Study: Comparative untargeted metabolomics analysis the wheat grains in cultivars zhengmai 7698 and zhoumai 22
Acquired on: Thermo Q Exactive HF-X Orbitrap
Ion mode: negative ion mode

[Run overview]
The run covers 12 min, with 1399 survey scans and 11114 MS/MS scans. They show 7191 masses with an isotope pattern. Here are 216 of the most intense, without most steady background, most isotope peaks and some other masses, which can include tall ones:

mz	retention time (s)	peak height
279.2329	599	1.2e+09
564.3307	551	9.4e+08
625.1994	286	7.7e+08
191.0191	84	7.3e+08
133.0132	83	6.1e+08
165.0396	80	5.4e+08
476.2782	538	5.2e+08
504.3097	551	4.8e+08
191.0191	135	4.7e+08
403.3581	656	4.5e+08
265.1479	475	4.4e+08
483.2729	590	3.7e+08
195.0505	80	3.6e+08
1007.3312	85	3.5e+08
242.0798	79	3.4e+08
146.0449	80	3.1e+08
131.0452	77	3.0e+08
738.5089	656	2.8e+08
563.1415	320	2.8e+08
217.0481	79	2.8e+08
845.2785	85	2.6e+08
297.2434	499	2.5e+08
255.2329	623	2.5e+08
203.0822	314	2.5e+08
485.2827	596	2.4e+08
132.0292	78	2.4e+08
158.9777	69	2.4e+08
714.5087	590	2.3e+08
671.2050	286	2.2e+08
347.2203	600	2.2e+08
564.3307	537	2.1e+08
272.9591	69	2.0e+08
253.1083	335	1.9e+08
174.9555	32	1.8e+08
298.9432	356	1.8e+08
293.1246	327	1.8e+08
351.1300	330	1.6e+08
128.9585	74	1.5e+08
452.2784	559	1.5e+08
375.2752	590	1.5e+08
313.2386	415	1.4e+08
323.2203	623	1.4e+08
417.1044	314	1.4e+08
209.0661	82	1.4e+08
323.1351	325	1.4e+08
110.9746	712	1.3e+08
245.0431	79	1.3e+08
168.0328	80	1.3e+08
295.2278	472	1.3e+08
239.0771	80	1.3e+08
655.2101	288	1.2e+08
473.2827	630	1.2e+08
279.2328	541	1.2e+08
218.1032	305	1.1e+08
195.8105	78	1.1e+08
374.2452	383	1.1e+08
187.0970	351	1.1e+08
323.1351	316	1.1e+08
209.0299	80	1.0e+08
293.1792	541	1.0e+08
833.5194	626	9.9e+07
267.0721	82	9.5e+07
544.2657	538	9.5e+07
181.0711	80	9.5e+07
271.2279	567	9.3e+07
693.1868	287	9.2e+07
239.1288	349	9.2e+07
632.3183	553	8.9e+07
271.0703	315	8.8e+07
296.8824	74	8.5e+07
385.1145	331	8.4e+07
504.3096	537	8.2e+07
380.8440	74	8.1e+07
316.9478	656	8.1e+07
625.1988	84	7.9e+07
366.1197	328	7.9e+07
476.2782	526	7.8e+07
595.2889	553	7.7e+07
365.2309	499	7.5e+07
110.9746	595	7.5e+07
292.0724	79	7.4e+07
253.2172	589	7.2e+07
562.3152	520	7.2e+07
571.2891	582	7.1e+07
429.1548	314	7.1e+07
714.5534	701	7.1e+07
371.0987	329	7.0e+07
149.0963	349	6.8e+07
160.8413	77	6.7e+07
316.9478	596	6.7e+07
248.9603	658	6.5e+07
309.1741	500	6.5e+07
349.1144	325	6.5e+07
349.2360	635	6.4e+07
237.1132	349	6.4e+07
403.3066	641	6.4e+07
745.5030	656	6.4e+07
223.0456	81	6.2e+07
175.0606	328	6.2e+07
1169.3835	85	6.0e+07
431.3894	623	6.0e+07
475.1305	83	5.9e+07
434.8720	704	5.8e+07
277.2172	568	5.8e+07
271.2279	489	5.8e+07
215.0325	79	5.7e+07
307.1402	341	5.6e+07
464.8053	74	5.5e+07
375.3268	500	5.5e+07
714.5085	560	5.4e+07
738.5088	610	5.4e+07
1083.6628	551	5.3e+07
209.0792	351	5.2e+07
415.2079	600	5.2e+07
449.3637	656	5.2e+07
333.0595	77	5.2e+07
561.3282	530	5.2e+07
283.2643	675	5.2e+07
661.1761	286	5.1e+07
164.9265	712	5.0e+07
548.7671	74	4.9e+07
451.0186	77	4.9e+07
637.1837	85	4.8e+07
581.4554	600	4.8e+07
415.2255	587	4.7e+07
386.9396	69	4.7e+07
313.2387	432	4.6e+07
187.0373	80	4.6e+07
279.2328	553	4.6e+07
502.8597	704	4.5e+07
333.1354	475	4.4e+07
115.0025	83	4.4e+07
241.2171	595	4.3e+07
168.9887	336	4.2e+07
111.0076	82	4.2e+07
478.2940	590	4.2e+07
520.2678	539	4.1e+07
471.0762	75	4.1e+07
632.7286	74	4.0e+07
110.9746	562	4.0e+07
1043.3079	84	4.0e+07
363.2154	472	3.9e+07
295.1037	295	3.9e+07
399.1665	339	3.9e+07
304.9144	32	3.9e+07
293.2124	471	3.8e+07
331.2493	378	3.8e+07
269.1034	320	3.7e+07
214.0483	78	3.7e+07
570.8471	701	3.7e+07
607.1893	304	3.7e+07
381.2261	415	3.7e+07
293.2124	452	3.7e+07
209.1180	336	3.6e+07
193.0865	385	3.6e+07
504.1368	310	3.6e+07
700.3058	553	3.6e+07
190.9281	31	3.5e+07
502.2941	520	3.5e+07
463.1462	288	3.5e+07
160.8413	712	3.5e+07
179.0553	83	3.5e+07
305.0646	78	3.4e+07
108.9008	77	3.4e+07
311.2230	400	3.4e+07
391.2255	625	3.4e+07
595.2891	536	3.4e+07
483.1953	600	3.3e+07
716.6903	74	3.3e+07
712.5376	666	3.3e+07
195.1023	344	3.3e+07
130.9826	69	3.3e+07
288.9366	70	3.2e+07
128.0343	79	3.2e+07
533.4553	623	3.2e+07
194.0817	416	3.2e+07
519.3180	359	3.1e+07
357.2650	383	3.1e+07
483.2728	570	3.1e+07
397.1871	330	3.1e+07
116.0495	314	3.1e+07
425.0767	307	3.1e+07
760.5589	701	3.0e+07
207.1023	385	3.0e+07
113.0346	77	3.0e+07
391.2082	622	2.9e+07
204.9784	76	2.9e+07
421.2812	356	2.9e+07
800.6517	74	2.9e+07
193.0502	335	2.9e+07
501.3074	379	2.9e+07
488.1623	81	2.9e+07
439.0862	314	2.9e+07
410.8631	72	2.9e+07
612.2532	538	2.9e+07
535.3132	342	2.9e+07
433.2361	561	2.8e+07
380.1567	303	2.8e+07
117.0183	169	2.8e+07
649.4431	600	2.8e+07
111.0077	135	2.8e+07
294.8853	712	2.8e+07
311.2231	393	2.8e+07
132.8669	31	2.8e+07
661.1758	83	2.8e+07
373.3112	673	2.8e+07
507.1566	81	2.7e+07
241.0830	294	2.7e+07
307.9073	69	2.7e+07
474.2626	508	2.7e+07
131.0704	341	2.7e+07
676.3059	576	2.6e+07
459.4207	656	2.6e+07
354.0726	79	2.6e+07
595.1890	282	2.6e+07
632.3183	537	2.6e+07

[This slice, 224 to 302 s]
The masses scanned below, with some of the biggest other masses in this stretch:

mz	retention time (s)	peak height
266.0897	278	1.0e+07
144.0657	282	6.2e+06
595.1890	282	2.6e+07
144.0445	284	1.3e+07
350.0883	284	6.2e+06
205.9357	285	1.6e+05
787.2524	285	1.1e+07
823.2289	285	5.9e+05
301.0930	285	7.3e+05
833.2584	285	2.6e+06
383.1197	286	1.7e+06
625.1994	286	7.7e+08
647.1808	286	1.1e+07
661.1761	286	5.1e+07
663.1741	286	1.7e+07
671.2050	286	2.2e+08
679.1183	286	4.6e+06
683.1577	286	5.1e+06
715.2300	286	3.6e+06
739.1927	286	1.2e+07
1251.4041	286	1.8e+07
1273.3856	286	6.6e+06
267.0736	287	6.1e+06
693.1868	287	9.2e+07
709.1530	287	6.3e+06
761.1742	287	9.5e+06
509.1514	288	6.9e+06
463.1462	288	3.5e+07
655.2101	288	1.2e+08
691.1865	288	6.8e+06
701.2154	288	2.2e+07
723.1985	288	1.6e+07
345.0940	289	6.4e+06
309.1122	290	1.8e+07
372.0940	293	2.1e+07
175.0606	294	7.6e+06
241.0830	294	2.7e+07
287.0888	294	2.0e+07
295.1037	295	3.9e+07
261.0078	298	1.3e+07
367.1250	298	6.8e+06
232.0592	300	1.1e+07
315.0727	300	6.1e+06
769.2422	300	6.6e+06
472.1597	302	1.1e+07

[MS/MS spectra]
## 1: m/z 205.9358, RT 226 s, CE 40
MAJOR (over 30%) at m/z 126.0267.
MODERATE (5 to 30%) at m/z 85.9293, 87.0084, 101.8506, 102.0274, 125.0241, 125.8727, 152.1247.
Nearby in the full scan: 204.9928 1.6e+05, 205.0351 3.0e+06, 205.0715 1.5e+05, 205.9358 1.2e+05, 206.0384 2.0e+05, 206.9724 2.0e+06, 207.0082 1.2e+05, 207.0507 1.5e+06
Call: Reads as inorganic or metal-containing ion. This scan alone may not settle the call. The spectrum may be mixed.

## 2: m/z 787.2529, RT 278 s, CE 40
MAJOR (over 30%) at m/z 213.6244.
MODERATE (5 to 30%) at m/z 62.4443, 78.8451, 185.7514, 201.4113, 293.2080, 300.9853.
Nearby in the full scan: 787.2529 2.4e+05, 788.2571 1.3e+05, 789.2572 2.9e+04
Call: Tentative composition C31H47O23-. This scan alone may not settle the call. Some main peaks are unassigned, so the spectrum may be mixed.

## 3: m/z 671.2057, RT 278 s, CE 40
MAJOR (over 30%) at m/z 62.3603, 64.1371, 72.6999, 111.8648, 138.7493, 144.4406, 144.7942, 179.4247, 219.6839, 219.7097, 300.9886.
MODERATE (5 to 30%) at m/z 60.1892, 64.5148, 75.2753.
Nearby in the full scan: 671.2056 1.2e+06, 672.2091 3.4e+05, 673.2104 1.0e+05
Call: Tentative composition C26H39O20-. This scan alone may not settle the call. Some main peaks are unassigned, so the spectrum may be mixed.

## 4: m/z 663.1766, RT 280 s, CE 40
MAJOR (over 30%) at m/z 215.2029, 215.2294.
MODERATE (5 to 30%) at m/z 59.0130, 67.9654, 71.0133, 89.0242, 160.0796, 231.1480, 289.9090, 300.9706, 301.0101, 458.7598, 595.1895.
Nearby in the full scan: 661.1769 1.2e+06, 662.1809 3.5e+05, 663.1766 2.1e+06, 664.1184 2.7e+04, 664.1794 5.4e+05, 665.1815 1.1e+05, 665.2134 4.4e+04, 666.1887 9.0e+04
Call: Tentative composition C25H36NaO19-. This ion alone may not settle the call.

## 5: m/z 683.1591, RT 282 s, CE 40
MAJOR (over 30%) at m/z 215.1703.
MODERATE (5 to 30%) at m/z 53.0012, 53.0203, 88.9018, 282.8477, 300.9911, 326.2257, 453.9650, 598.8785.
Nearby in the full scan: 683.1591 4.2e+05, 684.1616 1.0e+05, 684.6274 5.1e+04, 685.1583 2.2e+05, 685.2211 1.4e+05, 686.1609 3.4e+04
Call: Tentative composition C27H36ClO18-. This ion alone may not settle the call. Some main peaks are unassigned, so the spectrum may be mixed.

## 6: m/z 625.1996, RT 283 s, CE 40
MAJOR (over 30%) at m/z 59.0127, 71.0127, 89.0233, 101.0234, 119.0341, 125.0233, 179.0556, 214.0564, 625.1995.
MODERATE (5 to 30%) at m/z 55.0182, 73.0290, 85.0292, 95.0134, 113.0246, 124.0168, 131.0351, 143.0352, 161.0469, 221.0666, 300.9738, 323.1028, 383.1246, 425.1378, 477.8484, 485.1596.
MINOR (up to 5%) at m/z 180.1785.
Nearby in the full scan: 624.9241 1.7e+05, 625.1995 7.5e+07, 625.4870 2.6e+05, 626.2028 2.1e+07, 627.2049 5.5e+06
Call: Elutes with scan 3, and together they fit one molecule, C25H38O18, as [M+HCOO]- there and [M-H]- here. That would make the ion C25H37O18-.
Peak assignments:
  625.1995: precursor
  179.0556: C6H11O6-
  125.0233: C6H5O3-
  119.0341: C4H7O4-
  101.0234: C4H5O3-
  95.0134: C5H3O2-
  89.0233: C3H5O3-
  85.0292: C4H5O2-
  73.0290: C3H5O2-
  71.0127: C3H3O2-
  59.0127: C2H3O2-
  55.0182: C3H3O-

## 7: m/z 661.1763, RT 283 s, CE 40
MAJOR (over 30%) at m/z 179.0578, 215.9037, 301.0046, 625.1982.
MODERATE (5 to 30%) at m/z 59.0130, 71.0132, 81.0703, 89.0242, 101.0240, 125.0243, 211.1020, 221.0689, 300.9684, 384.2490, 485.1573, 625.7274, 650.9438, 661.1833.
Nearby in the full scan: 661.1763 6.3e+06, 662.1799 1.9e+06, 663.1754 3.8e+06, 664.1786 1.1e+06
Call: Elutes with scan 3, and together they fit one molecule, C25H38O18, as [M+HCOO]- there and [M+Cl]- here. The ion is then C25H38ClO18-.

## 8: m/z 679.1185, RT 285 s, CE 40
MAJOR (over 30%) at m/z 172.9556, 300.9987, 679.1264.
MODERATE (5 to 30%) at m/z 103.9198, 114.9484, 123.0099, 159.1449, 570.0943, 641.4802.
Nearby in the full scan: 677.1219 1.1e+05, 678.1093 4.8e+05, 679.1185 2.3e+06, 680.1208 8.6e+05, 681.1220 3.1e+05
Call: Reads as inorganic or metal-containing ion. This scan alone may not settle the call.

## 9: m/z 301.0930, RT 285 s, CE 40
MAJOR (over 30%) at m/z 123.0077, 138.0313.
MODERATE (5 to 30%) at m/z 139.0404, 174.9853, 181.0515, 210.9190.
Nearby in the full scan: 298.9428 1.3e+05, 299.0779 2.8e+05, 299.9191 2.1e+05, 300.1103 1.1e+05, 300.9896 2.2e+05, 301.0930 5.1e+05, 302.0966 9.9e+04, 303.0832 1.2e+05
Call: [M-H]- of C13H18O8; a weak lead is Tachioside, COc1cc(OC2OC(CO)C(O)C(O)C2O)ccc1O or something close to it.
Peak assignments:
  138.0313: C7H6O3-•
Ranked candidates for C13H18O8 [M-H]-:
  Tachioside, COc1cc(OC2OC(CO)C(O)C(O)C2O)ccc1O (0.18)
  Methoxybenzenediol + O-Hex, COc1cc(O)ccc1OC1OC(CO)C(O)C(O)C1O (0.05)
  other (0.77)

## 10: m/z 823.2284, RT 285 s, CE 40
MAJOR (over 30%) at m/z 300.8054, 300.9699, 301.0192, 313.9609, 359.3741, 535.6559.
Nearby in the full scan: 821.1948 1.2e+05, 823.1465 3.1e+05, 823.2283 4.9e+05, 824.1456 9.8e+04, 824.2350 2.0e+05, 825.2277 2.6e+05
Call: Elutes with scan 2, and the two masses fit one molecule, C31H48O23, as [M-H]- there and [M+Cl]- here. That would make the ion C31H48ClO23-.

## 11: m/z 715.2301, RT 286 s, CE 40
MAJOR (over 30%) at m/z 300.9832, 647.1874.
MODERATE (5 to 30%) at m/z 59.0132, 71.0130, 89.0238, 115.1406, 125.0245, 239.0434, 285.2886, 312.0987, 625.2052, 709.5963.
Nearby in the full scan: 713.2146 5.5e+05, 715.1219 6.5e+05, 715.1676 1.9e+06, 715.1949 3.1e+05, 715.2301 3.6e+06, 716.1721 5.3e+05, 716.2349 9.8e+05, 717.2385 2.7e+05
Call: Tentative composition C28H43O21-. This ion alone may not settle the call.

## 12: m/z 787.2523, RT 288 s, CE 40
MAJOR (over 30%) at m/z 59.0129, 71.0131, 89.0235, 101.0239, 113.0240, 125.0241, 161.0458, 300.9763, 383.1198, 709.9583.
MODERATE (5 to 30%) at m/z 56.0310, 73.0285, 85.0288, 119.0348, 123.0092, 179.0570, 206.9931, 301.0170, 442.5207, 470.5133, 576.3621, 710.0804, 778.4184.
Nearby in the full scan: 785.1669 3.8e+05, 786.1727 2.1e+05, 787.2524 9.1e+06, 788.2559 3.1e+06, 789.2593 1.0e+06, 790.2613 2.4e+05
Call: Tentative composition C31H47O23-. This scan alone may not settle the call.
Peak assignments:
  301.0170: C11H9O10-
  125.0241: C6H5O3-
  119.0348: C4H7O4-
  113.0240: C5H5O3-
  101.0239: C4H5O3-
  89.0235: C3H5O3-
  85.0288: C4H5O2-
  73.0285: C3H5O2-
  71.0131: C3H3O2-
  59.0129: C2H3O2-

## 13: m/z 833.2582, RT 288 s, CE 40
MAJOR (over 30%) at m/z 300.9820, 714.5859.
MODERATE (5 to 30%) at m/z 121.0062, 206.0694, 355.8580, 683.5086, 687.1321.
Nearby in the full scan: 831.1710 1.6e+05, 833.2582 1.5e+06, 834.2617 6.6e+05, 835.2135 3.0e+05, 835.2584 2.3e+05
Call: Appears at about the same time as scan 2, and together they fit one molecule, C31H48O23, as [M-H]- there and [M+HCOO]- here. So this ion is probably C32H49O25-.

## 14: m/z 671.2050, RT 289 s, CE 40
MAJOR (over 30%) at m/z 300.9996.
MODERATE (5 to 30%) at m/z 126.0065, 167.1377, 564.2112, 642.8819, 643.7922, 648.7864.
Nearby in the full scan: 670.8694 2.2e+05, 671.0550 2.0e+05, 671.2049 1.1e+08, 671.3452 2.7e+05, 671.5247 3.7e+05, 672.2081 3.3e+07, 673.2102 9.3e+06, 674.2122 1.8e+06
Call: Ion formula C26H39O20-; adduct and structure open. This ion alone may not settle the call.

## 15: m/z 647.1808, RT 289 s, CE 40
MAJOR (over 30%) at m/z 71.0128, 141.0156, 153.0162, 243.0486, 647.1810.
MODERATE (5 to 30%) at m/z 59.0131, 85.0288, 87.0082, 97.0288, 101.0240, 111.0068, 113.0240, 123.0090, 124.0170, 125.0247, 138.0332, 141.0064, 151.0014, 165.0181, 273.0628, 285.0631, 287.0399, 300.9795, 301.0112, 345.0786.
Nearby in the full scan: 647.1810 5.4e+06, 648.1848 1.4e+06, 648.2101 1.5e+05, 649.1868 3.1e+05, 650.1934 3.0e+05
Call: Appears at about the same time as scan 3, and together they fit one molecule, C25H38O18, as [M+HCOO]- there and [M+Na-2H]- here. From this scan alone: Unassigned.

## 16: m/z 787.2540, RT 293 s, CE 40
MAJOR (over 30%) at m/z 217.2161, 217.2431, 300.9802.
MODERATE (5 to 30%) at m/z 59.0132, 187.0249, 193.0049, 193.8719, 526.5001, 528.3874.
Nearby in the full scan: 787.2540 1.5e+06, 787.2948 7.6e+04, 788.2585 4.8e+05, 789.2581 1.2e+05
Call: Tentative composition C31H47O23-. This scan alone may not settle the call. Some main peaks are unassigned, so the spectrum may be mixed.

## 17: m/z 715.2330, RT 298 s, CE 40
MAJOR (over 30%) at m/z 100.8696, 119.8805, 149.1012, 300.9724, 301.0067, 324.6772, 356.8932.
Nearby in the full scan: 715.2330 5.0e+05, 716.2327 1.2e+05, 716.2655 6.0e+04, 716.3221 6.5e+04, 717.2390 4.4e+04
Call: Tentative composition C28H43O21-. This ion alone may not settle the call. Some main peaks are unassigned, so the spectrum may be mixed.

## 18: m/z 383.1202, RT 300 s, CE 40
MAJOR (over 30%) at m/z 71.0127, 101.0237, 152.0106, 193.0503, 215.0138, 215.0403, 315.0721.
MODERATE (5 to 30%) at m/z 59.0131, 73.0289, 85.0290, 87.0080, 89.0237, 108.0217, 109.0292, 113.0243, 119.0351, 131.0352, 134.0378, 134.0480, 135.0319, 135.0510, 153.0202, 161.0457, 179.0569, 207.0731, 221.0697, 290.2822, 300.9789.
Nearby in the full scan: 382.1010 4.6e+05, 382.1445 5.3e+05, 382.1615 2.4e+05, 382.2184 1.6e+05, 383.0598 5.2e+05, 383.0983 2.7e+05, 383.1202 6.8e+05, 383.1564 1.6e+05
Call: Tentative composition C14H23O12-. This ion alone may not settle the call. The spectrum may be mixed.

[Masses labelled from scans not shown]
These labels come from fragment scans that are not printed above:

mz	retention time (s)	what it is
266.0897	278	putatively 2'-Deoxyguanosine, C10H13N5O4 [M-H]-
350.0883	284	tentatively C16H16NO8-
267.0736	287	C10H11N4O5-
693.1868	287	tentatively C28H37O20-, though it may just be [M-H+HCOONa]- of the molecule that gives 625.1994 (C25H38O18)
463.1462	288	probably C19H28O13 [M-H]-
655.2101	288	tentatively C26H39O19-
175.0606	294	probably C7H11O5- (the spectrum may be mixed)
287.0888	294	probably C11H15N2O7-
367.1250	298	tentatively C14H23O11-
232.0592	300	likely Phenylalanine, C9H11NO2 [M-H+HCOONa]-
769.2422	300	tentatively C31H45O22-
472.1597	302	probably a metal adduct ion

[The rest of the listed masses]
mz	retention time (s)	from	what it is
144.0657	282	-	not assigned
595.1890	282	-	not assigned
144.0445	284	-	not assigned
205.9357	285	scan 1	probably an inorganic or metal-containing ion
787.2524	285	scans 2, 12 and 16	tentatively C31H47O23- (the spectrum may be mixed), which with 833.2584 and 823.2289 fits [M-H]- of C31H48O23
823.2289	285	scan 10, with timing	probably [M+Cl]- of the molecule that gives 787.2524 (tentatively C31H48O23)
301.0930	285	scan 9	tentatively Tachioside or an isomer, C13H18O8 [M-H]-
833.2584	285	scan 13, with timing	probably [M+HCOO]- of the molecule that gives 787.2524 (tentatively C31H48O23)
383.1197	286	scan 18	tentatively C14H23O12- (the spectrum may be mixed)
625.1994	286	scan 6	C25H37O18-, which with 671.2050, 661.1761, 647.1808, 739.1927, 1251.4041 and 1273.3856 fits [M-H]- of C25H38O18
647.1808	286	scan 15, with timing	probably [M+Na-2H]- of the molecule that gives 625.1994 (C25H38O18)
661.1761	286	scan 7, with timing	probably [M+Cl]- of the molecule that gives 625.1994 (C25H38O18)
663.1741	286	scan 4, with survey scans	probably an isotope peak of 661.1761, and not the ion that its scan alone suggests
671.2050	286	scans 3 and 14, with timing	probably [M+HCOO]- of the molecule that gives 625.1994 (C25H38O18)
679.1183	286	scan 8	probably an inorganic or metal-containing ion
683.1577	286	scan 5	tentatively C27H36ClO18- (the spectrum may be mixed), which with 761.1742 fits [M+Cl]- of C27H36O18
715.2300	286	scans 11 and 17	tentatively C28H43O21-
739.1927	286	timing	probably [M+CF3COO]- of the molecule that gives 625.1994 (C25H38O18)
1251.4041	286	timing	probably [2M-H]- of the molecule that gives 625.1994 (C25H38O18)
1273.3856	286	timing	probably [2M+Na-2H]- of the molecule that gives 625.1994 (C25H38O18)
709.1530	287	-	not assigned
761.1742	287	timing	probably [M+CF3COO]- of the molecule that gives 683.1577 (tentatively C27H36O18)
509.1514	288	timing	probably [M+HCOO]- of the molecule that gives 463.1462 (C19H28O13)
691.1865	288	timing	probably [M+Cl]- of the molecule that gives 655.2101 (tentatively C26H40O19)
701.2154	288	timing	probably [M+HCOO]- of the molecule that gives 655.2101 (tentatively C26H40O19)
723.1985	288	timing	probably [M-H+HCOONa]- of the molecule that gives 655.2101 (tentatively C26H40O19)
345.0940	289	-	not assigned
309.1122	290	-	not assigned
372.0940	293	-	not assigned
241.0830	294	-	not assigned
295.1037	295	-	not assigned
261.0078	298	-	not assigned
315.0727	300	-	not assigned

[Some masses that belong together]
- At 285 s, 3 masses probably come from one molecule, C31H48O23: 787.2524 [M-H]-, 833.2584 [M+HCOO]- and 823.2289 [M+Cl]-.
- At 286 s, 7 masses probably come from one molecule, C25H38O18: 625.1994 [M-H]-, 671.2050 [M+HCOO]-, 661.1761 [M+Cl]-, 647.1808 [M+Na-2H]-, 739.1927 [M+CF3COO]-, 1251.4041 [2M-H]- and 1273.3856 [2M+Na-2H]-.
- At 286 s, 2 masses probably come from one molecule, C27H36O18: 683.1577 [M+Cl]- and 761.1742 [M+CF3COO]-.
- At 288 s, 2 masses probably come from one molecule, C19H28O13: 463.1462 [M-H]- and 509.1514 [M+HCOO]-.
- At 288 s, 4 masses probably come from one molecule, C26H40O19: 655.2101 [M-H]-, 701.2154 [M+HCOO]-, 691.1865 [M+Cl]- and 723.1985 [M-H+HCOONa]-.